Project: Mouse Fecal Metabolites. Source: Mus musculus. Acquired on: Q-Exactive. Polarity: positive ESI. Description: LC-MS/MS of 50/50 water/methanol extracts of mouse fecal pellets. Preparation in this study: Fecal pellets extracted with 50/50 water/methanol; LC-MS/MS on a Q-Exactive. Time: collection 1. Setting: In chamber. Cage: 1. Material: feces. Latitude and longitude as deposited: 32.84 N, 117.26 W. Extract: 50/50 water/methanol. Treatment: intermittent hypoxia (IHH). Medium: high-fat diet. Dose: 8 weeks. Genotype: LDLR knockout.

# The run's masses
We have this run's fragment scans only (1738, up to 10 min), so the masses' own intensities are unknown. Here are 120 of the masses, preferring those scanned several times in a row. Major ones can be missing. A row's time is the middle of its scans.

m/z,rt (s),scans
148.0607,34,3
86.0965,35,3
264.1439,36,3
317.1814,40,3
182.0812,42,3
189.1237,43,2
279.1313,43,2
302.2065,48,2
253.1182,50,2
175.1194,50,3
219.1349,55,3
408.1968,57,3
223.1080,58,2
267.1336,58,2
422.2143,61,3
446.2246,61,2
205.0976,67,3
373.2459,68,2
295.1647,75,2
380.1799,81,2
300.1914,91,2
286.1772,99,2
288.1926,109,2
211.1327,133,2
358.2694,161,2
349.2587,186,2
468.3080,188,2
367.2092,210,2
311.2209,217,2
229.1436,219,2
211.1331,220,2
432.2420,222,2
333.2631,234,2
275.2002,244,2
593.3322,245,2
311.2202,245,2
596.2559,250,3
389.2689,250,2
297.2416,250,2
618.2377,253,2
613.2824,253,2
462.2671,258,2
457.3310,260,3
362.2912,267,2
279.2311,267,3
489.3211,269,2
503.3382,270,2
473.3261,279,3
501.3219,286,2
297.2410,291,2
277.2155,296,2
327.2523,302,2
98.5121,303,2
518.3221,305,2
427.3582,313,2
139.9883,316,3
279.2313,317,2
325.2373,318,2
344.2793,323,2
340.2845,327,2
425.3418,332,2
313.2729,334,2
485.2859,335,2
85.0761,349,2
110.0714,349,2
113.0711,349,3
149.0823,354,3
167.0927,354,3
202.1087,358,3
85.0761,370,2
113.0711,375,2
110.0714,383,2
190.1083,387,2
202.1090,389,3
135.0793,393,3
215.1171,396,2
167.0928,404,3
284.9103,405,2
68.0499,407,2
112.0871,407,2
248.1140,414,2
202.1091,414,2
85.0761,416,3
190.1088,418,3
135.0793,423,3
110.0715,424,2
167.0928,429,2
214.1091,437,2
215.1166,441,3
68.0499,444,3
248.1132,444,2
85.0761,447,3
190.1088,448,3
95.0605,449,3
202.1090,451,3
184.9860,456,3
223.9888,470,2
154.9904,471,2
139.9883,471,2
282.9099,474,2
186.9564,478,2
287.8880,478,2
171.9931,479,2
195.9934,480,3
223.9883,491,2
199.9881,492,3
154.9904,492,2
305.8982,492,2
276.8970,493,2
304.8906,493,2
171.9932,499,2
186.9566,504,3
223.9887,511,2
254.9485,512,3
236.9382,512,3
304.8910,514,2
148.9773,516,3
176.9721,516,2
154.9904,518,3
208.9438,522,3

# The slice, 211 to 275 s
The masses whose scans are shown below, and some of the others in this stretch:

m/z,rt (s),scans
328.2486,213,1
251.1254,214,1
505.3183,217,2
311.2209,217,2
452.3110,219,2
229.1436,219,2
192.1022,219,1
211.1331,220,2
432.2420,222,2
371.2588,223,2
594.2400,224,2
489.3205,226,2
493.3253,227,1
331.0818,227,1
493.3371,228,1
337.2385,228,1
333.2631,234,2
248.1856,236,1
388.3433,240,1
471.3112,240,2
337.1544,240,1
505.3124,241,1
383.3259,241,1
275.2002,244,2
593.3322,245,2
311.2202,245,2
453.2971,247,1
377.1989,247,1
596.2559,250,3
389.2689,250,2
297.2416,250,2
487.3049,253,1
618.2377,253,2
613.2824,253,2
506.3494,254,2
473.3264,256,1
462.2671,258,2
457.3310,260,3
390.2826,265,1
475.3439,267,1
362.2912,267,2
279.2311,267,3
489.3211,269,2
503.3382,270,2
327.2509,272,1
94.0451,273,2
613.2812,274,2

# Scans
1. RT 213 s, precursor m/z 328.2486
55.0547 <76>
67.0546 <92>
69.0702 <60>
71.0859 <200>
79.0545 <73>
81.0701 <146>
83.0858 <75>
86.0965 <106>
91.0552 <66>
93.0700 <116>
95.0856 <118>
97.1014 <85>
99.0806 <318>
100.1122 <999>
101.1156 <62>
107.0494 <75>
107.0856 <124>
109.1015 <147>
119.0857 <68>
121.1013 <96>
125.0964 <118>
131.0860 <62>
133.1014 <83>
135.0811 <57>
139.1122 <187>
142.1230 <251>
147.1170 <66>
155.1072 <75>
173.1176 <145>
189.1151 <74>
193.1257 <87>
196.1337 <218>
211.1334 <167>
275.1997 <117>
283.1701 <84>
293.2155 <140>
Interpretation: The ion is C18H34NO4+.
Annotated peaks: 55.0547 = C4H7+; 67.0546 = C5H7+; 69.0702 = C5H9+; 71.0859 = C5H11+; 79.0545 = C6H7+; 81.0701 = C6H9+; 83.0858 = C6H11+; 86.0965 = C5H12N+; 91.0552 = C7H7+; 93.0700 = C7H9+; 95.0856 = C7H11+; 97.1014 = C7H13+; 99.0806 = C6H11O+; 100.1122 = C6H14N+; 107.0494 = C7H7O+; 107.0856 = C8H11+; 109.1015 = C8H13+; 119.0857 = C9H11+; 121.1013 = C9H13+; 125.0964 = C8H13O+; 131.0860 = C10H11+; 133.1014 = C10H13+; 135.0811 = C9H11O+; 139.1122 = C9H15O+; 142.1230 = C8H16NO+; 147.1170 = C11H15+; 155.1072 = C9H15O2+; 173.1176 = C9H17O3+; 196.1337 = C11H18NO2+; 211.1334 = C12H19O3+; 275.1997 = C18H27O2+ loss of 2 H2O + NH3

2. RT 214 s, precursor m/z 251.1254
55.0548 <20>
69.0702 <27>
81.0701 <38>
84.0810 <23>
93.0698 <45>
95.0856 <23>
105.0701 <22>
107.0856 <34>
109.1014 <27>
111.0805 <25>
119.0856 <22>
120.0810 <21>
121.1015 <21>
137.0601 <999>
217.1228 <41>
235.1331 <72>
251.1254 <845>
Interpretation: The ion is C12H20NaO4+.
Annotated peaks: 93.0698 = C7H9+; 137.0601 = C8H9O2+; 251.1254 = precursor

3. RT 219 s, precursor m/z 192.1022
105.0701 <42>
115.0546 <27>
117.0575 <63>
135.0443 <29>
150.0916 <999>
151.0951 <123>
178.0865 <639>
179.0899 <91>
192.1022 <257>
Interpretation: The ion is C11H14NO2+. Class: Pyridines and derivatives.
Annotated peaks: 105.0701 = C8H9+ loss of C3H5NO2; 150.0916 = C9H12NO+ loss of C2H2O; 178.0865 = C10H12NO2+ loss of CH2; 192.1022 = precursor

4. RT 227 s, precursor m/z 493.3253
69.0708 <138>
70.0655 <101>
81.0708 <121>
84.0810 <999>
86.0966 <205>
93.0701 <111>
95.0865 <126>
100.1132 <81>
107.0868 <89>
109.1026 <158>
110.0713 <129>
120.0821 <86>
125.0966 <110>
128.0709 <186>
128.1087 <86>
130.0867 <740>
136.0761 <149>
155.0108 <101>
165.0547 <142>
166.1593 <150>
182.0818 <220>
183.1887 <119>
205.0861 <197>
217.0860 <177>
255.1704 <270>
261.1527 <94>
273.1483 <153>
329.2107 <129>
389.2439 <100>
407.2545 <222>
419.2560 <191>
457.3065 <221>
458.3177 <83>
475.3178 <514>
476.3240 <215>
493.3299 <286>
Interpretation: Ion C27H45N2O6+, likely [M+H]+ of C27H44N2O6; structure open.
Annotated peaks: 69.0708 = C5H9+; 70.0655 = C4H8N+; 81.0708 = C6H9+; 84.0810 = C5H10N+; 86.0966 = C5H12N+; 93.0701 = C7H9+; 95.0865 = C7H11+; 100.1132 = C6H14N+; 107.0868 = C8H11+; 109.1026 = C8H13+; 120.0821 = C8H10N+; 125.0966 = C8H13O+; 128.0709 = C6H10NO2+; 130.0867 = C6H12NO2+; 136.0761 = C8H10NO+; 165.0547 = C9H9O3+; 166.1593 = C11H20N+; 182.0818 = C9H12NO3+; 205.0861 = C12H13O3+; 217.0860 = C13H13O3+; 255.1704 = C13H23N2O3+; 273.1483 = C17H21O3+; 329.2107 = C21H29O3+; 389.2439 = C22H33N2O4+; 407.2545 = C22H35N2O5+ loss of C5H10O; 419.2560 = C23H35N2O5+ loss of C4H10O; 457.3065 = C27H41N2O4+ loss of 2 H2O; 475.3178 = C27H43N2O5+ loss of H2O; 493.3299 = precursor

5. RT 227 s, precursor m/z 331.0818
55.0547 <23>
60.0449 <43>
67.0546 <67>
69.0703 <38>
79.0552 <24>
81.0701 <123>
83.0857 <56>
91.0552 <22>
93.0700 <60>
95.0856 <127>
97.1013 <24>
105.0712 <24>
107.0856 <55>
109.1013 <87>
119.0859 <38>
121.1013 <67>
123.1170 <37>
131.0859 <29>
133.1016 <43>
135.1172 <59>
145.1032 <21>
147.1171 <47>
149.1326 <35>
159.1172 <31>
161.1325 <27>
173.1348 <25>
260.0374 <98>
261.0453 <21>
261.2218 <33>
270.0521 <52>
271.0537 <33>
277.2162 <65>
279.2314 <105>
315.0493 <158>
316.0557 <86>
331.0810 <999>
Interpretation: By mass alone: 159.1172 C12H15+, 149.1326 C11H17+, 147.1171 C11H15+, 133.1016 C10H13+, 131.0859 C10H11+, 123.1170 C9H15+, 121.1013 C9H13+, 119.0859 C9H11+, 109.1013 C8H13+, 107.0856 C8H11+, 97.1013 C7H13+, 95.0856 C7H11+, 93.0700 C7H9+, 91.0552 C7H7+, 83.0857 C6H11+, 81.0701 C6H9+, 79.0552 C6H7+, 69.0703 C5H9+, 67.0546 C5H7+, 60.0449 C2H6NO+, 55.0547 C4H7+. No confident formula. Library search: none.

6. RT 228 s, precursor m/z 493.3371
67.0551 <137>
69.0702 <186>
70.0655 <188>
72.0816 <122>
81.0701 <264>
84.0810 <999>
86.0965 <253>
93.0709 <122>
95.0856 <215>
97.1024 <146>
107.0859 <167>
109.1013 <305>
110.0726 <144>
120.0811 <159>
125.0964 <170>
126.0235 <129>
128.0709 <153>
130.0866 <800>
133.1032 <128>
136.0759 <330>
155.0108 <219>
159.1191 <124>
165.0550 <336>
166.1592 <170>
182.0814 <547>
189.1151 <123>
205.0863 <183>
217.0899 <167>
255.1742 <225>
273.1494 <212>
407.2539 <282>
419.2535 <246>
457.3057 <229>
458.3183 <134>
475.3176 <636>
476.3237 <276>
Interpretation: By mass alone: 166.1592 C11H20N+, 120.0811 C8H10N+, 109.1013 C8H13+, 107.0859 C8H11+, 97.1024 C7H13+, 95.0856 C7H11+, 93.0709 C7H9+, 86.0965 C5H12N+, 84.0810 C5H10N+, 81.0701 C6H9+, 72.0816 C4H10N+, 70.0655 C4H8N+, 69.0702 C5H9+, 67.0551 C5H7+. No confident formula. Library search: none.

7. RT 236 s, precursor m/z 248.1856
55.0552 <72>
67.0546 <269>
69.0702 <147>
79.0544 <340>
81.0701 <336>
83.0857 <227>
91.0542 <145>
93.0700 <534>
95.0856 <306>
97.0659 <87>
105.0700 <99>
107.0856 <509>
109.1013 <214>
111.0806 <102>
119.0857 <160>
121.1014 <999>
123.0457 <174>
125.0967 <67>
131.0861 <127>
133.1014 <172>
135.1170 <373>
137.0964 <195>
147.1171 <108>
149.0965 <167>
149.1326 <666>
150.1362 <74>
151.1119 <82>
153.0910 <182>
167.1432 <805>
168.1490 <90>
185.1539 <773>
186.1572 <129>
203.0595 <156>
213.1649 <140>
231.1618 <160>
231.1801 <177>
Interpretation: Ion C12H26NO4+, likely [M+NH4]+ of C12H22O4; structure open.
Annotated peaks: 55.0552 = C4H7+; 67.0546 = C5H7+; 69.0702 = C5H9+; 79.0544 = C6H7+; 81.0701 = C6H9+; 83.0857 = C6H11+; 91.0542 = C7H7+; 93.0700 = C7H9+; 95.0856 = C7H11+; 97.0659 = C6H9O+; 105.0700 = C8H9+; 107.0856 = C8H11+; 109.1013 = C8H13+; 111.0806 = C7H11O+; 119.0857 = C9H11+; 121.1014 = C9H13+; 123.0457 = C7H7O2+; 125.0967 = C8H13O+; 131.0861 = C10H11+; 133.1014 = C10H13+; 135.1170 = C10H15+; 137.0964 = C9H13O+; 147.1171 = C11H15+; 149.0965 = C10H13O+; 149.1326 = C11H17+; 151.1119 = C10H15O+; 153.0910 = C9H13O2+; 167.1432 = C11H19O+; 185.1539 = C11H21O2+ loss of CH5NO2

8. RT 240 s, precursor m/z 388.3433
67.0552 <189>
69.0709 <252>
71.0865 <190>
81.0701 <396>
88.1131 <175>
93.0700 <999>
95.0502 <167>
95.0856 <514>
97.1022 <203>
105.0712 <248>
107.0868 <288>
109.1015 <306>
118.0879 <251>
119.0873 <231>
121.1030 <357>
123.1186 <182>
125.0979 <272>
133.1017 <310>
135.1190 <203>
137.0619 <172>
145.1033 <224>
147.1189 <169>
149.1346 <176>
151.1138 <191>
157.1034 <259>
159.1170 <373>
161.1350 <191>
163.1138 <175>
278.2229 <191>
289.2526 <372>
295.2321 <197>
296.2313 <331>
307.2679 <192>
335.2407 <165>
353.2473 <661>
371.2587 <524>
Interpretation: By mass alone: 159.1170 C12H15+, 133.1017 C10H13+, 118.0879 C5H12NO2+, 109.1015 C8H13+, 107.0868 C8H11+, 97.1022 C7H13+, 95.0856 C7H11+, 93.0700 C7H9+, 88.1131 C5H14N+, 81.0701 C6H9+, 71.0865 C5H11+, 69.0709 C5H9+, 67.0552 C5H7+. No confident formula. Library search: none.

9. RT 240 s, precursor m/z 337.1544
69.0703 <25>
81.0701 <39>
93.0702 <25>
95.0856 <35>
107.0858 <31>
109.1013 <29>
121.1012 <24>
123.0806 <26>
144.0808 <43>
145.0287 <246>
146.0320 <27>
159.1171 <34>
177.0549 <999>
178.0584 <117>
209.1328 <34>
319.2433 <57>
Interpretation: Tentatively COc1cc(C=CC(=O)NCCc2c[nH]c3ccccc23)ccc1O (C20H20N2O3, [M+H]+).
Annotated peaks: 144.0808 = C10H10N+; 145.0287 = C9H5O2+; 177.0549 = C10H9O3+
Candidates for C20H20N2O3 [M+H]+, with the chance of each: COc1cc(C=CC(=O)NCCc2c[nH]c3ccccc23)ccc1O, p=57%; other, p=43%

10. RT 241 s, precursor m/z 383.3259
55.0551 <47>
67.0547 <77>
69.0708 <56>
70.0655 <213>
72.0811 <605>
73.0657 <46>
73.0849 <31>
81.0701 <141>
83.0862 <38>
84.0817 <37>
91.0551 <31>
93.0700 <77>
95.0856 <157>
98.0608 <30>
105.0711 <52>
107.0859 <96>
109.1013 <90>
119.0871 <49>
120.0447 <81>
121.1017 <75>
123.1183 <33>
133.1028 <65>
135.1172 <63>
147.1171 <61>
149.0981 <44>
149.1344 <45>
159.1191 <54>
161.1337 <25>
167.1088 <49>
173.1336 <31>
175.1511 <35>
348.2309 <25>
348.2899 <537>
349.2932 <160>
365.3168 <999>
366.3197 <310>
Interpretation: Ion C22H43N2O3+, likely [M+H]+ of C22H42N2O3; structure open.
Annotated peaks: 55.0551 = C4H7+; 67.0547 = C5H7+; 69.0708 = C5H9+; 70.0655 = C4H8N+; 72.0811 = C4H10N+; 73.0657 = C4H9O+; 81.0701 = C6H9+; 93.0700 = C7H9+; 95.0856 = C7H11+; 105.0711 = C8H9+; 107.0859 = C8H11+; 109.1013 = C8H13+; 119.0871 = C9H11+; 120.0447 = C7H6NO+; 121.1017 = C9H13+; 133.1028 = C10H13+; 135.1172 = C10H15+; 147.1171 = C11H15+; 348.2899 = C22H38NO2+ loss of H2O + NH3; 365.3168 = C22H41N2O2+ loss of H2O

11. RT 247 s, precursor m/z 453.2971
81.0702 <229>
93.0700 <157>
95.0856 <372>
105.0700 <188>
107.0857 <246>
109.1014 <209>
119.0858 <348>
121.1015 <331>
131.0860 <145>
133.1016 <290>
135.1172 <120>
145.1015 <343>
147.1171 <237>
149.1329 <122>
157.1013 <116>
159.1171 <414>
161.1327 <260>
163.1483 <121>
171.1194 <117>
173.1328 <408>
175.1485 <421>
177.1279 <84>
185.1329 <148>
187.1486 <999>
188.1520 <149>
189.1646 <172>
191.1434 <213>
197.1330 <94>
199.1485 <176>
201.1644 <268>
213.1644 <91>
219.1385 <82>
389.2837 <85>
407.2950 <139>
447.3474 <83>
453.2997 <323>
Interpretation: The ion is C29H41O4+.
Annotated peaks: 81.0702 = C6H9+; 93.0700 = C7H9+; 95.0856 = C7H11+; 105.0700 = C8H9+; 107.0857 = C8H11+; 109.1014 = C8H13+; 119.0858 = C9H11+; 121.1015 = C9H13+; 131.0860 = C10H11+; 133.1016 = C10H13+; 135.1172 = C10H15+; 145.1015 = C11H13+; 147.1171 = C11H15+; 149.1329 = C11H17+; 157.1013 = C12H13+; 159.1171 = C12H15+; 161.1327 = C12H17+; 163.1483 = C12H19+; 173.1328 = C13H17+; 175.1485 = C13H19+; 177.1279 = C12H17O+; 185.1329 = C14H17+; 187.1486 = C14H19+; 189.1646 = C14H21+; 191.1434 = C13H19O+; 197.1330 = C15H17+; 199.1485 = C15H19+; 201.1644 = C15H21+; 213.1644 = C16H21+; 219.1385 = C14H19O2+; 389.2837 = C28H37O+ loss of CH2O2 + H2O; 407.2950 = C28H39O2+ loss of CH2O2; 453.2997 = precursor

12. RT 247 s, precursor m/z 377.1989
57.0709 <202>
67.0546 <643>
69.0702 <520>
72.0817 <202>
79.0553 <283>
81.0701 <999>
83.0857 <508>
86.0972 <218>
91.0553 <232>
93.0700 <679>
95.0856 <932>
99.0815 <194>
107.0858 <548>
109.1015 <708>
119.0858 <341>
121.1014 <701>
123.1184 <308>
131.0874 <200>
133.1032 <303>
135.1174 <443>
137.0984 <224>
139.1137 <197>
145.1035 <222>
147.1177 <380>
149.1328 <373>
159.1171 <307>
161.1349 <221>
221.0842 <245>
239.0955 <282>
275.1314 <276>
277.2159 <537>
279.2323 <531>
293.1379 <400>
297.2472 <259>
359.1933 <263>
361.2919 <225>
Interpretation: By mass alone: 159.1171 C12H15+, 149.1328 C11H17+, 147.1177 C11H15+, 135.1174 C10H15+, 123.1184 C9H15+, 121.1014 C9H13+, 119.0858 C9H11+, 109.1015 C8H13+, 107.0858 C8H11+, 99.0815 C6H11O+, 95.0856 C7H11+, 93.0700 C7H9+, 91.0553 C7H7+, 86.0972 C5H12N+, 83.0857 C6H11+, 81.0701 C6H9+, 79.0553 C6H7+, 72.0817 C4H10N+, 69.0702 C5H9+, 67.0546 C5H7+, 57.0709 C4H9+. No confident formula. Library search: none.

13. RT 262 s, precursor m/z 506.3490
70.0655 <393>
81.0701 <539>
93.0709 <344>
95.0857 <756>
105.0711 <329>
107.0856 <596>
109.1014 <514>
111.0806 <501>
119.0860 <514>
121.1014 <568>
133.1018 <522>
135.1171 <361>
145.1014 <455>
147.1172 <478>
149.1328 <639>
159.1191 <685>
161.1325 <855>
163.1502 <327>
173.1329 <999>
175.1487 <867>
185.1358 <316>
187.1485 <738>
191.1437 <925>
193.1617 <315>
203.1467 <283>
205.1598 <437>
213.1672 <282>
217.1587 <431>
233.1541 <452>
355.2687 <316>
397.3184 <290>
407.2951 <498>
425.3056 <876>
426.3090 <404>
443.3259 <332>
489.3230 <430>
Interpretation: The ion is C29H48NO6+.
Annotated peaks: 81.0701 = C6H9+; 93.0709 = C7H9+; 95.0857 = C7H11+; 105.0711 = C8H9+; 107.0856 = C8H11+; 109.1014 = C8H13+; 111.0806 = C7H11O+; 119.0860 = C9H11+; 121.1014 = C9H13+; 133.1018 = C10H13+; 135.1171 = C10H15+; 145.1014 = C11H13+; 147.1172 = C11H15+; 149.1328 = C11H17+; 161.1325 = C12H17+; 173.1329 = C13H17+; 175.1487 = C13H19+; 187.1485 = C14H19+; 191.1437 = C13H19O+; 205.1598 = C14H21O+; 217.1587 = C15H21O+; 233.1541 = C15H21O2+; 407.2951 = C28H39O2+; 425.3056 = C28H41O3+; 489.3230 = C29H45O6+ loss of NH3

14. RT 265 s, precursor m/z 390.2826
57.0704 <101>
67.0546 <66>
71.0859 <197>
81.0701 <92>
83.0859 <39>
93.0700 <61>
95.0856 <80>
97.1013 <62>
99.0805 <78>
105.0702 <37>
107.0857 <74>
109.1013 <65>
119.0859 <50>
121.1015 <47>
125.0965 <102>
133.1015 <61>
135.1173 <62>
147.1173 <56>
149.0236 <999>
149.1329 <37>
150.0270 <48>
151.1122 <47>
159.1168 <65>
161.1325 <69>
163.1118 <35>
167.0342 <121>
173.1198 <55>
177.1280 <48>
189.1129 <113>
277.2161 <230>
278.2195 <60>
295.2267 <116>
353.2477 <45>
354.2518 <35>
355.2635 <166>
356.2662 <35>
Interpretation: Ion C20H40NO6+, likely [M+NH4]+ of C20H36O6; structure open. This ion alone may not settle the call.
Annotated peaks: 57.0704 = C4H9+; 67.0546 = C5H7+; 71.0859 = C5H11+; 81.0701 = C6H9+; 93.0700 = C7H9+; 95.0856 = C7H11+; 97.1013 = C7H13+; 99.0805 = C6H11O+; 107.0857 = C8H11+; 109.1013 = C8H13+; 119.0859 = C9H11+; 121.1015 = C9H13+; 125.0965 = C8H13O+; 133.1015 = C10H13+; 135.1173 = C10H15+; 147.1173 = C11H15+; 149.0236 = C8H5O3+; 151.1122 = C10H15O+; 159.1168 = C12H15+; 161.1325 = C12H17+; 167.0342 = C8H7O4+; 177.1280 = C12H17O+; 189.1129 = C9H17O4+; 277.2161 = C18H29O2+; 295.2267 = C18H31O3+

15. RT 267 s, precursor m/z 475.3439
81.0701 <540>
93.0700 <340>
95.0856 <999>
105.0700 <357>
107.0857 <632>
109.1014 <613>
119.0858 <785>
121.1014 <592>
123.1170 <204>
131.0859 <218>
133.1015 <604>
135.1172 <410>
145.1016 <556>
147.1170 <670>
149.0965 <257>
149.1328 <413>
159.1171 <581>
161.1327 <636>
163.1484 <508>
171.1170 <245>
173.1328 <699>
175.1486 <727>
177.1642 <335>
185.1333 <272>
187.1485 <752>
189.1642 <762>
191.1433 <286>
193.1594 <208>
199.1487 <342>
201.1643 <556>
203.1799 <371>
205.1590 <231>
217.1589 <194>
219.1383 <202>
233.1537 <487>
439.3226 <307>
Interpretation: Level 3: related to the [M+H]+ ion of a known compound, CC(C(O)C=CC(C)(C)O)C1CCC2(C)C3C(=O)C=C4C(CCC(O)C4(C)C)C3(C)CCC12C, with +O -CH2 (+1.9793 Da). Formula C29H46O5, [M+H]+. The scaffold is a hypothesis.
Annotated peaks: 81.0701 = C6H9+; 93.0700 = C7H9+; 95.0856 = C7H11+; 105.0700 = C8H9+; 107.0857 = C8H11+; 109.1014 = C8H13+; 119.0858 = C9H11+; 121.1014 = C9H13+; 123.1170 = C9H15+; 131.0859 = C10H11+; 133.1015 = C10H13+; 135.1172 = C10H15+; 145.1016 = C11H13+; 147.1170 = C11H15+; 149.0965 = C10H13O+; 149.1328 = C11H17+; 159.1171 = C12H15+; 161.1327 = C12H17+; 163.1484 = C12H19+; 173.1328 = C13H17+; 175.1486 = C13H19+; 185.1333 = C14H17+; 187.1485 = C14H19+; 189.1642 = C14H21+; 191.1433 = C13H19O+; 193.1594 = C13H21O+; 199.1487 = C15H19+; 201.1643 = C15H21+; 205.1590 = C14H21O+; 217.1589 = C15H21O+; 219.1383 = C14H19O2+

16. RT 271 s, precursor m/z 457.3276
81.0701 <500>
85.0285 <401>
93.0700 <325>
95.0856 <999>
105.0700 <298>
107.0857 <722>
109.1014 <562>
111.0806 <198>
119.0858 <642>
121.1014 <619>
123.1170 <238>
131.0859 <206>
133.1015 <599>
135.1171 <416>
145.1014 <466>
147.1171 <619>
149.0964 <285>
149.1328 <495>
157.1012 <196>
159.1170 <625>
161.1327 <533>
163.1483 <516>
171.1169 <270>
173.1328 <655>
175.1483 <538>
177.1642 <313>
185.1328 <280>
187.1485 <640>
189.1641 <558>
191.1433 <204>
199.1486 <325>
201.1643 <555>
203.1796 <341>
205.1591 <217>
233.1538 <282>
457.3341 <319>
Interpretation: The ion is C29H45O4+. A better scan would help confirm this.
Annotated peaks: 81.0701 = C6H9+; 85.0285 = C4H5O2+; 93.0700 = C7H9+; 95.0856 = C7H11+; 105.0700 = C8H9+; 107.0857 = C8H11+; 109.1014 = C8H13+; 111.0806 = C7H11O+; 119.0858 = C9H11+; 121.1014 = C9H13+; 123.1170 = C9H15+; 131.0859 = C10H11+; 133.1015 = C10H13+; 135.1171 = C10H15+; 145.1014 = C11H13+; 147.1171 = C11H15+; 149.0964 = C10H13O+; 149.1328 = C11H17+; 157.1012 = C12H13+; 159.1170 = C12H15+; 161.1327 = C12H17+; 163.1483 = C12H19+; 171.1169 = C13H15+; 173.1328 = C13H17+; 175.1483 = C13H19+; 177.1642 = C13H21+; 185.1328 = C14H17+; 187.1485 = C14H19+; 189.1641 = C14H21+; 191.1433 = C13H19O+; 199.1486 = C15H19+; 201.1643 = C15H21+; 203.1796 = C15H23+; 205.1591 = C14H21O+; 233.1538 = C15H21O2+; 457.3341 = precursor

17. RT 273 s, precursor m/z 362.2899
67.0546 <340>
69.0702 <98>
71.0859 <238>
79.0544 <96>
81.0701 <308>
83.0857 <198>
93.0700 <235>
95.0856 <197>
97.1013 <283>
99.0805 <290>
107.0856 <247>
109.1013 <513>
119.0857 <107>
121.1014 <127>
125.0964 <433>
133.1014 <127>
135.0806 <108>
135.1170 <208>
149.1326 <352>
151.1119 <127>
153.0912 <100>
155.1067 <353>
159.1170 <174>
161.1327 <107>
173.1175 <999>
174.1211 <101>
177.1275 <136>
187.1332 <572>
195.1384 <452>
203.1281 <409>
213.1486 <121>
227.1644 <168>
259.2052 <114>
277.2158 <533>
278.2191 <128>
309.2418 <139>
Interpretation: Ion C19H40NO5+, likely [M+NH4]+ of C19H36O5; structure open. Class: Fatty Acyls.
Annotated peaks: 67.0546 = C5H7+; 69.0702 = C5H9+; 71.0859 = C5H11+; 79.0544 = C6H7+; 81.0701 = C6H9+; 83.0857 = C6H11+; 93.0700 = C7H9+; 95.0856 = C7H11+; 97.1013 = C7H13+; 99.0805 = C6H11O+; 107.0856 = C8H11+; 109.1013 = C8H13+; 119.0857 = C9H11+; 121.1014 = C9H13+; 125.0964 = C8H13O+; 133.1014 = C10H13+; 135.0806 = C9H11O+; 135.1170 = C10H15+; 149.1326 = C11H17+; 151.1119 = C10H15O+; 153.0912 = C9H13O2+; 155.1067 = C9H15O2+; 159.1170 = C12H15+; 161.1327 = C12H17+; 173.1175 = C9H17O3+; 177.1275 = C12H17O+; 187.1332 = C10H19O3+; 195.1384 = C12H19O2+; 203.1281 = C10H19O4+; 259.2052 = C18H27O+; 277.2158 = C18H29O2+; 309.2418 = C19H33O3+ loss of 2 H2O + NH3

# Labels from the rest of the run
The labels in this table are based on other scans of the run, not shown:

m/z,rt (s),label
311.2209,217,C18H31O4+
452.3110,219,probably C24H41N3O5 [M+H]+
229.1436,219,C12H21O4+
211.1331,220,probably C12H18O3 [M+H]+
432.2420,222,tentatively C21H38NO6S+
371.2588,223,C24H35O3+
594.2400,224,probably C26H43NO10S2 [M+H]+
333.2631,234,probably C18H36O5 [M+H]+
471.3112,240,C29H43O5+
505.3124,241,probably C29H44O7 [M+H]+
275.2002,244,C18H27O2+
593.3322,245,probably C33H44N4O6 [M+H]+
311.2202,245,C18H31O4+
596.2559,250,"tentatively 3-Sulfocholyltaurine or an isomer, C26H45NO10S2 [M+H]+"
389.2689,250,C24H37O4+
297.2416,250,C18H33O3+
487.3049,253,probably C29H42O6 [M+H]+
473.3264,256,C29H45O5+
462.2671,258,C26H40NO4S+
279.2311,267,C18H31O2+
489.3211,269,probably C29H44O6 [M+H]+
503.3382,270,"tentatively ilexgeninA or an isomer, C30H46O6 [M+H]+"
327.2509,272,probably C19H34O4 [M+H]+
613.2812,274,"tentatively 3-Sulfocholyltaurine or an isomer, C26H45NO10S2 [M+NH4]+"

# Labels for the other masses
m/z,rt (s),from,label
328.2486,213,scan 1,C18H34NO4+
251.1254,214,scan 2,C12H20NaO4+
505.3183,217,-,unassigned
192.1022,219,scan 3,C11H14NO2+
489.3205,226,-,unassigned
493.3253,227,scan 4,probably C27H44N2O6 [M+H]+
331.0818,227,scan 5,unassigned
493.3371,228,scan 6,unassigned
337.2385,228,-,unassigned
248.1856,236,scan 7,probably C12H22O4 [M+NH4]+
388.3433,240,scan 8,unassigned
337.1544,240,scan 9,"tentatively COc1cc(C=CC(=O)NCCc2c[nH]c3ccccc23)ccc1O, C20H20N2O3 [M+H]+"
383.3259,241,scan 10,probably C22H42N2O3 [M+H]+
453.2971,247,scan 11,C29H41O4+
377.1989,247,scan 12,unassigned
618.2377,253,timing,probably [M+Na]+ of the molecule that gives 596.2559 (tentatively 3-Sulfocholyltaurine or an isomer)
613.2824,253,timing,probably [M+NH4]+ of the molecule that gives 596.2559 (tentatively 3-Sulfocholyltaurine or an isomer)
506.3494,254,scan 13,C29H48NO6+
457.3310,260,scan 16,probably C29H45O4+
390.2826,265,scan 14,probably C20H36O6 [M+NH4]+
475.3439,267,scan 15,probably C29H46O5 [M+H]+
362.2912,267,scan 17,probably C19H36O5 [M+NH4]+
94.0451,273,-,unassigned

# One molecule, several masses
- At 250 s, 3 masses probably come from one molecule, tentatively 3-Sulfocholyltaurine or an isomer (C26H45NO10S2): 596.2559 [M+H]+, 618.2377 [M+Na]+ and 613.2824 [M+NH4]+.